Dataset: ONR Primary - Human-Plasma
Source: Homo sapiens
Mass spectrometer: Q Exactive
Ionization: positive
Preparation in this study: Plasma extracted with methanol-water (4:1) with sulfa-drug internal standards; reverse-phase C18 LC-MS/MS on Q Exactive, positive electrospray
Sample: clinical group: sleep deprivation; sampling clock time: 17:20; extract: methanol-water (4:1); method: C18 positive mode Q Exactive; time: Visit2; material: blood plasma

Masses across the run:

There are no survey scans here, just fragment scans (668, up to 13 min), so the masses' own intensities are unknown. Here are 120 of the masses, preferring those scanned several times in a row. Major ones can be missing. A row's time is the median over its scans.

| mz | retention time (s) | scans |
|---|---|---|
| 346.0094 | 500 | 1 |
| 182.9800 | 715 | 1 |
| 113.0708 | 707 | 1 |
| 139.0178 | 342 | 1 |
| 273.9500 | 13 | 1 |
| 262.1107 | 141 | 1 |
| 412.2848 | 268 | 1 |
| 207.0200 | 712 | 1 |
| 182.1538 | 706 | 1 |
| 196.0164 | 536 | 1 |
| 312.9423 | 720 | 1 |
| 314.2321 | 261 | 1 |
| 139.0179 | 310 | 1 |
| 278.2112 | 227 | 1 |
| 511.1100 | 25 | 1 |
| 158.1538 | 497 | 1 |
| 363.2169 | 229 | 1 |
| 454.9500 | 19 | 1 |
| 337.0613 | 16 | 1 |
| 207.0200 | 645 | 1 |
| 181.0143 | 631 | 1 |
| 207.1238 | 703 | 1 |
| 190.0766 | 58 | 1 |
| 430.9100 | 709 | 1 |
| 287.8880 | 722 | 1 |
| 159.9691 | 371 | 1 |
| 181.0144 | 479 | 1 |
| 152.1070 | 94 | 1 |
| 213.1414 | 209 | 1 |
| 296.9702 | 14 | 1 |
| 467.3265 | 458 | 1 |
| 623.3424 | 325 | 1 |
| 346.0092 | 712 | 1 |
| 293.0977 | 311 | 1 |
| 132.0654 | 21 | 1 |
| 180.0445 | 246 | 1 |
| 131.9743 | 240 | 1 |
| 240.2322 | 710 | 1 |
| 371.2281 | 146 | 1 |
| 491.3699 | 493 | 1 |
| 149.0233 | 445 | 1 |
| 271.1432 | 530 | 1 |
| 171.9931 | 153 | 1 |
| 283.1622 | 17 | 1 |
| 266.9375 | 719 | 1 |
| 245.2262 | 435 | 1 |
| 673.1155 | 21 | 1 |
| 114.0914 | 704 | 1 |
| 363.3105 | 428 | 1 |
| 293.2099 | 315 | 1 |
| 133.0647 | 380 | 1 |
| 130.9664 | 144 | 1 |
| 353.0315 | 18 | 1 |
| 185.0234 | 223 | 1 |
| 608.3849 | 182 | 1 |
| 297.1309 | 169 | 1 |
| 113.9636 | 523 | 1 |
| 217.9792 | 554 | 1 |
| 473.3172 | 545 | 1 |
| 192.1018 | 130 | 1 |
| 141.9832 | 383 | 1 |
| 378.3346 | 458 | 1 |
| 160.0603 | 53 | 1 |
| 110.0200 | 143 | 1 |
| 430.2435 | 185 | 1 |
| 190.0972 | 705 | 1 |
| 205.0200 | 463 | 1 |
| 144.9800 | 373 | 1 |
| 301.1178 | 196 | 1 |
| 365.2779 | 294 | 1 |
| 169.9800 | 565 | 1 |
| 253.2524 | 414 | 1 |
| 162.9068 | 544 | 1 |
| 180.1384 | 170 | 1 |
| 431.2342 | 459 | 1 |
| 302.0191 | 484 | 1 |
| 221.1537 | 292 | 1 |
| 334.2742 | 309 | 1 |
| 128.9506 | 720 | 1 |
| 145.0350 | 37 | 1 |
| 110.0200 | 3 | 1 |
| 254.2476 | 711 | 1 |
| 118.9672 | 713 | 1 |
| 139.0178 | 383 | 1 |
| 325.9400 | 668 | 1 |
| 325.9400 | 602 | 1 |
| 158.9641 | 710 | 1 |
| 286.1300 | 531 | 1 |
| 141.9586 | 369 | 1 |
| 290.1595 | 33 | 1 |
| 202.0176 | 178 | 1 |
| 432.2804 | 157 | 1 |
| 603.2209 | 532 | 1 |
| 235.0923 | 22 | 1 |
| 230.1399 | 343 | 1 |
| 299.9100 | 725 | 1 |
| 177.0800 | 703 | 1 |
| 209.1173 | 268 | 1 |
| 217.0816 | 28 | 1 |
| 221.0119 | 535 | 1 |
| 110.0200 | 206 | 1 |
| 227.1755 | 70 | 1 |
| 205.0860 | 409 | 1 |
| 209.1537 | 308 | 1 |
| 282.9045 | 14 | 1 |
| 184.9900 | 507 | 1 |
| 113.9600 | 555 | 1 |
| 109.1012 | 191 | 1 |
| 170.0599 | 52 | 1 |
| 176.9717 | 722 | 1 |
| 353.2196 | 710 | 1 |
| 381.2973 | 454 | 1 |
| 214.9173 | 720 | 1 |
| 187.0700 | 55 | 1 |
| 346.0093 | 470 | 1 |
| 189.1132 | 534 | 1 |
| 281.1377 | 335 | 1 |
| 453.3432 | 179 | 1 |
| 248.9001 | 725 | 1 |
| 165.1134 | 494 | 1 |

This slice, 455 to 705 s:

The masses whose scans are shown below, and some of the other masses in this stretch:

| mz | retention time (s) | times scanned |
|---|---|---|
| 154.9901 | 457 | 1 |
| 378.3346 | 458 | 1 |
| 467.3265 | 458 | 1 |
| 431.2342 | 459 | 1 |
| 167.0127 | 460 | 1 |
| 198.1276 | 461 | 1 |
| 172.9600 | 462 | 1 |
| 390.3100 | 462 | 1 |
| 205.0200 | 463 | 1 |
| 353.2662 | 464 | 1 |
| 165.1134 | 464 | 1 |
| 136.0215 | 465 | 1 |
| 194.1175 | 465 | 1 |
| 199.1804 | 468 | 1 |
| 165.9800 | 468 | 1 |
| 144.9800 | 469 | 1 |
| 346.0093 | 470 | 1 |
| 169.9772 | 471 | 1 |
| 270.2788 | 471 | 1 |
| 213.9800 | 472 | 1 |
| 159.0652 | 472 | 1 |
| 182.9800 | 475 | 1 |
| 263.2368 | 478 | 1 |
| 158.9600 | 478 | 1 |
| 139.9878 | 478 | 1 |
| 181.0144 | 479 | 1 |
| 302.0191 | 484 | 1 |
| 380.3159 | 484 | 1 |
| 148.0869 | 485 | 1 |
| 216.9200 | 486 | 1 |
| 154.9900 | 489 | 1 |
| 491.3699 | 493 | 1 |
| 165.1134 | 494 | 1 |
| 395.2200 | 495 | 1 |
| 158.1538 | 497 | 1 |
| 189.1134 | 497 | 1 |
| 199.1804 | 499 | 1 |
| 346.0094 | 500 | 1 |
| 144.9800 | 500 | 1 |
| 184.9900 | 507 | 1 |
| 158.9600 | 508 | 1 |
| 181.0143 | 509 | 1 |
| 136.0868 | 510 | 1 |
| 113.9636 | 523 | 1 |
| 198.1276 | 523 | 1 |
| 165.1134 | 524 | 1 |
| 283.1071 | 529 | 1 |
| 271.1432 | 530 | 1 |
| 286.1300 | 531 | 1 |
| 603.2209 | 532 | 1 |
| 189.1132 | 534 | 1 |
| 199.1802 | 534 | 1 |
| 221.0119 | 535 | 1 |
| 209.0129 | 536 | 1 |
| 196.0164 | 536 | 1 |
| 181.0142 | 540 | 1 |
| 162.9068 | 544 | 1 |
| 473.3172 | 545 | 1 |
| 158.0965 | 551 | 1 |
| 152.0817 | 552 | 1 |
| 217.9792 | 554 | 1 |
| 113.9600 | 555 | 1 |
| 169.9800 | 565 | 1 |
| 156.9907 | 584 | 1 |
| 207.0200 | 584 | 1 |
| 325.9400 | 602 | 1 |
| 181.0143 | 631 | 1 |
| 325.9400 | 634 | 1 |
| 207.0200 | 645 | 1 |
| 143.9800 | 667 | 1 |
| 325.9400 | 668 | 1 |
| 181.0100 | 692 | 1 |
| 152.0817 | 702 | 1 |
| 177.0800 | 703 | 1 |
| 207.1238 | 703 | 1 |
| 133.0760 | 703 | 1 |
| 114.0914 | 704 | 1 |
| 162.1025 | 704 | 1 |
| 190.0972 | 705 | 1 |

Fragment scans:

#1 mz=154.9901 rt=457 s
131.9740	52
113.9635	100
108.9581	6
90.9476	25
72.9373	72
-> Reads as inorganic or metal-containing ion.

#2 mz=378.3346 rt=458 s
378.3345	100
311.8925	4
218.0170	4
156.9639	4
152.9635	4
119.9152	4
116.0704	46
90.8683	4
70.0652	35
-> Fragments with one fitting formula: 116.0704 C5H10NO2+, 70.0652 C4H8N+. Often a marker: 70.0652 (proline immonium); isomers are possible.

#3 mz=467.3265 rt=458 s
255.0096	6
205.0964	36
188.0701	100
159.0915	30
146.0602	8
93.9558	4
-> Tentatively the lipid FA 18:2 amide of tryptophan (C29H42N2O3, [M+H]+).
Peak formulas, by exact mass:
205.0964 C11H13N2O2+
188.0701 C11H10NO2+
159.0915 C10H11N2+
146.0602 C9H8NO+

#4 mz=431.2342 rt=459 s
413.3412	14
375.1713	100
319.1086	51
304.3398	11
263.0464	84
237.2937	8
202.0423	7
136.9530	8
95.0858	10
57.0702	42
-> C25H36O4P+; most likely C25H35O4P as [M+H]+. No structure assigned.
Peak formulas, by exact mass:
375.1713 C21H28O4P+ (loss of C4H8)
319.1086 C17H20O4P+
263.0464 C13H12O4P+
95.0858 C7H11+
57.0702 C4H9+

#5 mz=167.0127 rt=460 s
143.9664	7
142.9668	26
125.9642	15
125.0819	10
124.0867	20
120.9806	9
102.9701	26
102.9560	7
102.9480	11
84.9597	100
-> Reads as inorganic or metal-containing ion.

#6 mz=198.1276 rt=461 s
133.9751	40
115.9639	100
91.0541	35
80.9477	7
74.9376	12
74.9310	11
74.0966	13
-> Ion formula C14H16N+; adduct and structure open. Much of the strong signal is not assigned to this ion.

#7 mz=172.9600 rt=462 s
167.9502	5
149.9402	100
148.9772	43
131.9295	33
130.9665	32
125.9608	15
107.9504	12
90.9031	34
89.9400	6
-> Reads as inorganic or metal-containing ion.

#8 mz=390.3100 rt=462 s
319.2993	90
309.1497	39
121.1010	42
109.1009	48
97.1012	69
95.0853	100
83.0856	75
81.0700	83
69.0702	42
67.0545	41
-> Fragments with one fitting formula: 121.1010 C9H13+, 109.1009 C8H13+, 97.1012 C7H13+, 95.0853 C7H11+, 83.0856 C6H11+, 81.0700 C6H9+, 69.0702 C5H9+, 67.0545 C5H7+.

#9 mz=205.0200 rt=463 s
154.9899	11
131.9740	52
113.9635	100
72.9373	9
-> Reads as inorganic or metal-containing ion.

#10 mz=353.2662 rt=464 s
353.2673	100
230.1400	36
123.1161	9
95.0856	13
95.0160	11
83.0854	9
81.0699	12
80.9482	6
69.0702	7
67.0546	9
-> Tentative composition C19H38NaO4+.

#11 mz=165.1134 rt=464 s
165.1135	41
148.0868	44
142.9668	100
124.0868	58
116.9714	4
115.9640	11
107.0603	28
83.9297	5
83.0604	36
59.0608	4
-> Tentative composition C8H13N4+.
Peak formulas, by exact mass:
165.1135 C8H13N4+ precursor
148.0868 C8H10N3+ (loss of NH3)
124.0868 C6H10N3+ (loss of C2H3N)
107.0603 C6H7N2+ (loss of C2H6N2)
83.0604 C4H7N2+ (loss of C4H6N2)
59.0608 C2H7N2+

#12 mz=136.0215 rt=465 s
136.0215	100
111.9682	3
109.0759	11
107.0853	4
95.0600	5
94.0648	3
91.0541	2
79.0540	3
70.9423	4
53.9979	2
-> Reads as inorganic or metal-containing ion. This scan alone may not settle the call.

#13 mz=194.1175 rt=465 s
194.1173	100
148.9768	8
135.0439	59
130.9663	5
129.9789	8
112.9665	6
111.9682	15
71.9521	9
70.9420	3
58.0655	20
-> [M]+ of C11H16NO2; best candidate, uncertain: (4-carboxyphenyl)methyl-trimethylazanium, C[N+](C)(C)Cc1ccc(C(=O)O)cc1.
Peak formulas, by exact mass:
194.1173 C11H16NO2+ precursor
135.0439 C8H7O2+ (loss of C3H9N)
58.0655 C3H8N+
Possible structures for C11H16NO2 [M]+ (probability):
(4-carboxyphenyl)methyl-trimethylazanium, C[N+](C)(C)Cc1ccc(C(=O)O)cc1 (0.53)
none of these (0.47)

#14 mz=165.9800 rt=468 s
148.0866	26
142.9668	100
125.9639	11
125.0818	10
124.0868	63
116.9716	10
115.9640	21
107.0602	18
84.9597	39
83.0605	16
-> Reads as inorganic or metal-containing ion. This scan alone may not settle the call.

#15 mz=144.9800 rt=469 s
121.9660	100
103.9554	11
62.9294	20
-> Reads as inorganic or metal-containing ion. This scan alone may not settle the call.

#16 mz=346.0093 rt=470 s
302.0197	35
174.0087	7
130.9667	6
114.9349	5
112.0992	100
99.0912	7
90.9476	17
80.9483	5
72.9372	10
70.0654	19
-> Precursor loses CO2 to 302.0197. Fragments with one fitting formula: 99.0912 C5H11N2+, 70.0654 C4H8N+. Often a marker: 70.0654 (proline immonium); isomers are possible.

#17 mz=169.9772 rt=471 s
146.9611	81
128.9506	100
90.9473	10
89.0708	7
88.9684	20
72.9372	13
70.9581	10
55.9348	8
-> Reads as inorganic or metal-containing ion.

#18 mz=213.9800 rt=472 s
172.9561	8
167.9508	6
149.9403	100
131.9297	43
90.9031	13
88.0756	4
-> Reads as inorganic or metal-containing ion.

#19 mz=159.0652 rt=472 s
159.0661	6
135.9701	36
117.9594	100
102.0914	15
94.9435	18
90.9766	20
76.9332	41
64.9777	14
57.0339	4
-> Reads as inorganic or metal-containing ion.

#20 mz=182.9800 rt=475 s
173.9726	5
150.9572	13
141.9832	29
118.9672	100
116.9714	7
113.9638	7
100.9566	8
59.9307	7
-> Reads as inorganic or metal-containing ion.

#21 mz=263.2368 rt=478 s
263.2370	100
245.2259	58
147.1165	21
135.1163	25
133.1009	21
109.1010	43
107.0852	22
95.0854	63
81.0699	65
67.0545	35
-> Ion formula C18H31O+; adduct and structure open. Likely class: Fatty Acyls.
Peak formulas, by exact mass:
263.2370 C18H31O+ precursor
245.2259 C18H29+ (loss of H2O)
147.1165 C11H15+
135.1163 C10H15+
133.1009 C10H13+
109.1010 C8H13+
107.0852 C8H11+
95.0854 C7H11+
81.0699 C6H9+
67.0545 C5H7+

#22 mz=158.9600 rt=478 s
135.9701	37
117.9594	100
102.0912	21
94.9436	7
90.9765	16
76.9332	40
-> Reads as inorganic or metal-containing ion.

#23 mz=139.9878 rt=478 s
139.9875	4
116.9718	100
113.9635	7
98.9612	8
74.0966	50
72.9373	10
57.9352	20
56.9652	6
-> Reads as inorganic or metal-containing ion. This scan alone may not settle the call.

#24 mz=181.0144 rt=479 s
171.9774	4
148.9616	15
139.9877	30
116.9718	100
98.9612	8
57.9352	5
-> Reads as inorganic or metal-containing ion.

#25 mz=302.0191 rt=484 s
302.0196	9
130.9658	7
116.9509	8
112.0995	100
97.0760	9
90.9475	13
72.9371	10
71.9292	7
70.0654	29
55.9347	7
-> Fragments with one fitting formula: 97.0760 C5H9N2+, 70.0654 C4H8N+. Often a marker: 70.0654 (proline immonium); isomers are possible.

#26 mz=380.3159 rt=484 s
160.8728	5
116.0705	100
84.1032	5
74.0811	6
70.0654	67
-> C23H42NO3+; most likely C23H41NO3 as [M+H]+. No structure assigned.
Peak formulas, by exact mass:
116.0705 C5H10NO2+
70.0654 C4H8N+

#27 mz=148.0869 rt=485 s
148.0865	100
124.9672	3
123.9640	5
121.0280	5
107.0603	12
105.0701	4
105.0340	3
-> Tentative composition C8H10N3+.

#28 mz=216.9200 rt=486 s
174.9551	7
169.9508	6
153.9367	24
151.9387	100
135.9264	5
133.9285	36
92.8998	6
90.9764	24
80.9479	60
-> Reads as inorganic or metal-containing ion.

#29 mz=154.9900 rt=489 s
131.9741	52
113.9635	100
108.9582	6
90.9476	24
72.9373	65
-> Reads as inorganic or metal-containing ion.

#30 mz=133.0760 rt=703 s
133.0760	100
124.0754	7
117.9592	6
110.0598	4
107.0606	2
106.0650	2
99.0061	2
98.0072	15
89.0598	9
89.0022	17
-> Ion formula C8H9N2+; adduct and structure open. May be an in-source fragment.

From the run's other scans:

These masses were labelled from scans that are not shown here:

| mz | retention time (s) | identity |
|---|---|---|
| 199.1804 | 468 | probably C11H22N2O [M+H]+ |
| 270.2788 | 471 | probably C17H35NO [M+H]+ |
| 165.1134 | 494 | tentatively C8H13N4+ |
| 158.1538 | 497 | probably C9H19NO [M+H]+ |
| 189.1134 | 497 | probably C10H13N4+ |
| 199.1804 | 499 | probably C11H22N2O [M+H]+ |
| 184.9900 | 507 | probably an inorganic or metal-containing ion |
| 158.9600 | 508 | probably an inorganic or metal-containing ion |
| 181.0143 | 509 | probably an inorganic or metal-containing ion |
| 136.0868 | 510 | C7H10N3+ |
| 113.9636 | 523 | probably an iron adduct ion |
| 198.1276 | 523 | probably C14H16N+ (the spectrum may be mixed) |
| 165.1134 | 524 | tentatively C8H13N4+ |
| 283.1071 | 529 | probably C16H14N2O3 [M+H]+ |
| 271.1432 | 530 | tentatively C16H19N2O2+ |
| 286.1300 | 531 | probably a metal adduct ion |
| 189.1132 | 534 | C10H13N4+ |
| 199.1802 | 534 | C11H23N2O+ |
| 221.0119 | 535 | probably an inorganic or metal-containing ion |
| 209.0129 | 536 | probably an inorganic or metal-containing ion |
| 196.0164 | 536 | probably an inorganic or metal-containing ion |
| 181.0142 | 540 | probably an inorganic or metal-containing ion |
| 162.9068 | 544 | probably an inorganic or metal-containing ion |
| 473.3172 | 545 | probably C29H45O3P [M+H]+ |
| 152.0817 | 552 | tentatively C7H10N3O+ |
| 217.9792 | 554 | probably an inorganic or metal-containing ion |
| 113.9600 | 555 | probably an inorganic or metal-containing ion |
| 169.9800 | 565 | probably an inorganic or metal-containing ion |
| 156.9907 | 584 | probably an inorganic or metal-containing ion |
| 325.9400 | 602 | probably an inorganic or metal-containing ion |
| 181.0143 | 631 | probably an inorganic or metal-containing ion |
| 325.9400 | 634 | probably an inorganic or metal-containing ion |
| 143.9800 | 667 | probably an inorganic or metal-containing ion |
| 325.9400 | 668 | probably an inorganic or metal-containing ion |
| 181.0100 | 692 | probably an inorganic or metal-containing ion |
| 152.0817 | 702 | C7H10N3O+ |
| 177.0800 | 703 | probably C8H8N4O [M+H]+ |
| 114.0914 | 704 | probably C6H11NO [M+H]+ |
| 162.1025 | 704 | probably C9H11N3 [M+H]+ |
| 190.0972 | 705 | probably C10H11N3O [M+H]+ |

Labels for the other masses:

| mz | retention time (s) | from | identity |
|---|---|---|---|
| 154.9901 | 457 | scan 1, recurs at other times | probably an inorganic or metal-containing ion (perhaps background, or a peak's tail) |
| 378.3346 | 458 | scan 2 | unknown |
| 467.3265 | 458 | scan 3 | tentatively FA 18:2 amide of tryptophan, C29H42N2O3 [M+H]+ |
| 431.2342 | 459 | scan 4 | probably C25H35O4P [M+H]+ |
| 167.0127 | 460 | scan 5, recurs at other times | probably an inorganic or metal-containing ion (perhaps background, or a peak's tail) |
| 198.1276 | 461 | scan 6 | probably C14H16N+ (the spectrum may be mixed) |
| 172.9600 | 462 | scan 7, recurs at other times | probably an inorganic or metal-containing ion (perhaps background, or a peak's tail) |
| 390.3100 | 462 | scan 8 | unknown |
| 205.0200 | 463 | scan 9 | probably an inorganic or metal-containing ion |
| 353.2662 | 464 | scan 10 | tentatively C19H38NaO4+ |
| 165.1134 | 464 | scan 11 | tentatively C8H13N4+ |
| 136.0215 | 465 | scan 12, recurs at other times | probably an inorganic or metal-containing ion (perhaps background, or a peak's tail) |
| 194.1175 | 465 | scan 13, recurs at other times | tentatively (4-carboxyphenyl)methyl-trimethylazanium, C11H16NO2 [M]+, usually a lab contaminant (perhaps background, or a peak's tail) |
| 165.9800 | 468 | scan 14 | probably an inorganic or metal-containing ion |
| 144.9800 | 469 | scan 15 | probably an inorganic or metal-containing ion |
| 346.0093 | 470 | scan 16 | unknown |
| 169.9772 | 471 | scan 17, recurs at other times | probably an inorganic or metal-containing ion (perhaps background, or a peak's tail) |
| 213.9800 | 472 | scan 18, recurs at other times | probably an inorganic or metal-containing ion (perhaps background, or a peak's tail) |
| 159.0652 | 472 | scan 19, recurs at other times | probably an inorganic or metal-containing ion (perhaps background, or a peak's tail) |
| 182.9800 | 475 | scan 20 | probably an inorganic or metal-containing ion |
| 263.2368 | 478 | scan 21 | C18H31O+ |
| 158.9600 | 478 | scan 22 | probably an inorganic or metal-containing ion |
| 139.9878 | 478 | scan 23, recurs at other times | probably an inorganic or metal-containing ion (perhaps background, or a peak's tail) |
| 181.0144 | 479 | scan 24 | probably an inorganic or metal-containing ion |
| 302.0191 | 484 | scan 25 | unknown |
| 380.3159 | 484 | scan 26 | probably C23H41NO3 [M+H]+ |
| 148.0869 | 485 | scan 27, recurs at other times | tentatively C8H10N3+ (perhaps background, or a peak's tail) |
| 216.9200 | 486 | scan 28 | probably an inorganic or metal-containing ion |
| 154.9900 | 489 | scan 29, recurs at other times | probably an inorganic or metal-containing ion (perhaps background, or a peak's tail) |
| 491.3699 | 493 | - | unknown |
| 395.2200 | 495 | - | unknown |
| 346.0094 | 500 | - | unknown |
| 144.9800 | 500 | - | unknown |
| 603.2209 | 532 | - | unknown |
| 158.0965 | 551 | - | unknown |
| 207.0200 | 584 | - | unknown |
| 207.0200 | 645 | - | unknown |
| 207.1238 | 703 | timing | probably [M+NH4]+ of the molecule that gives 190.0972 (C10H11N3O) |
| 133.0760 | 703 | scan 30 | probably C8H9N2+ |

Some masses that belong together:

- At 705 s, 2 masses probably come from one molecule, C10H11N3O: 190.0972 [M+H]+ and 207.1238 [M+NH4]+.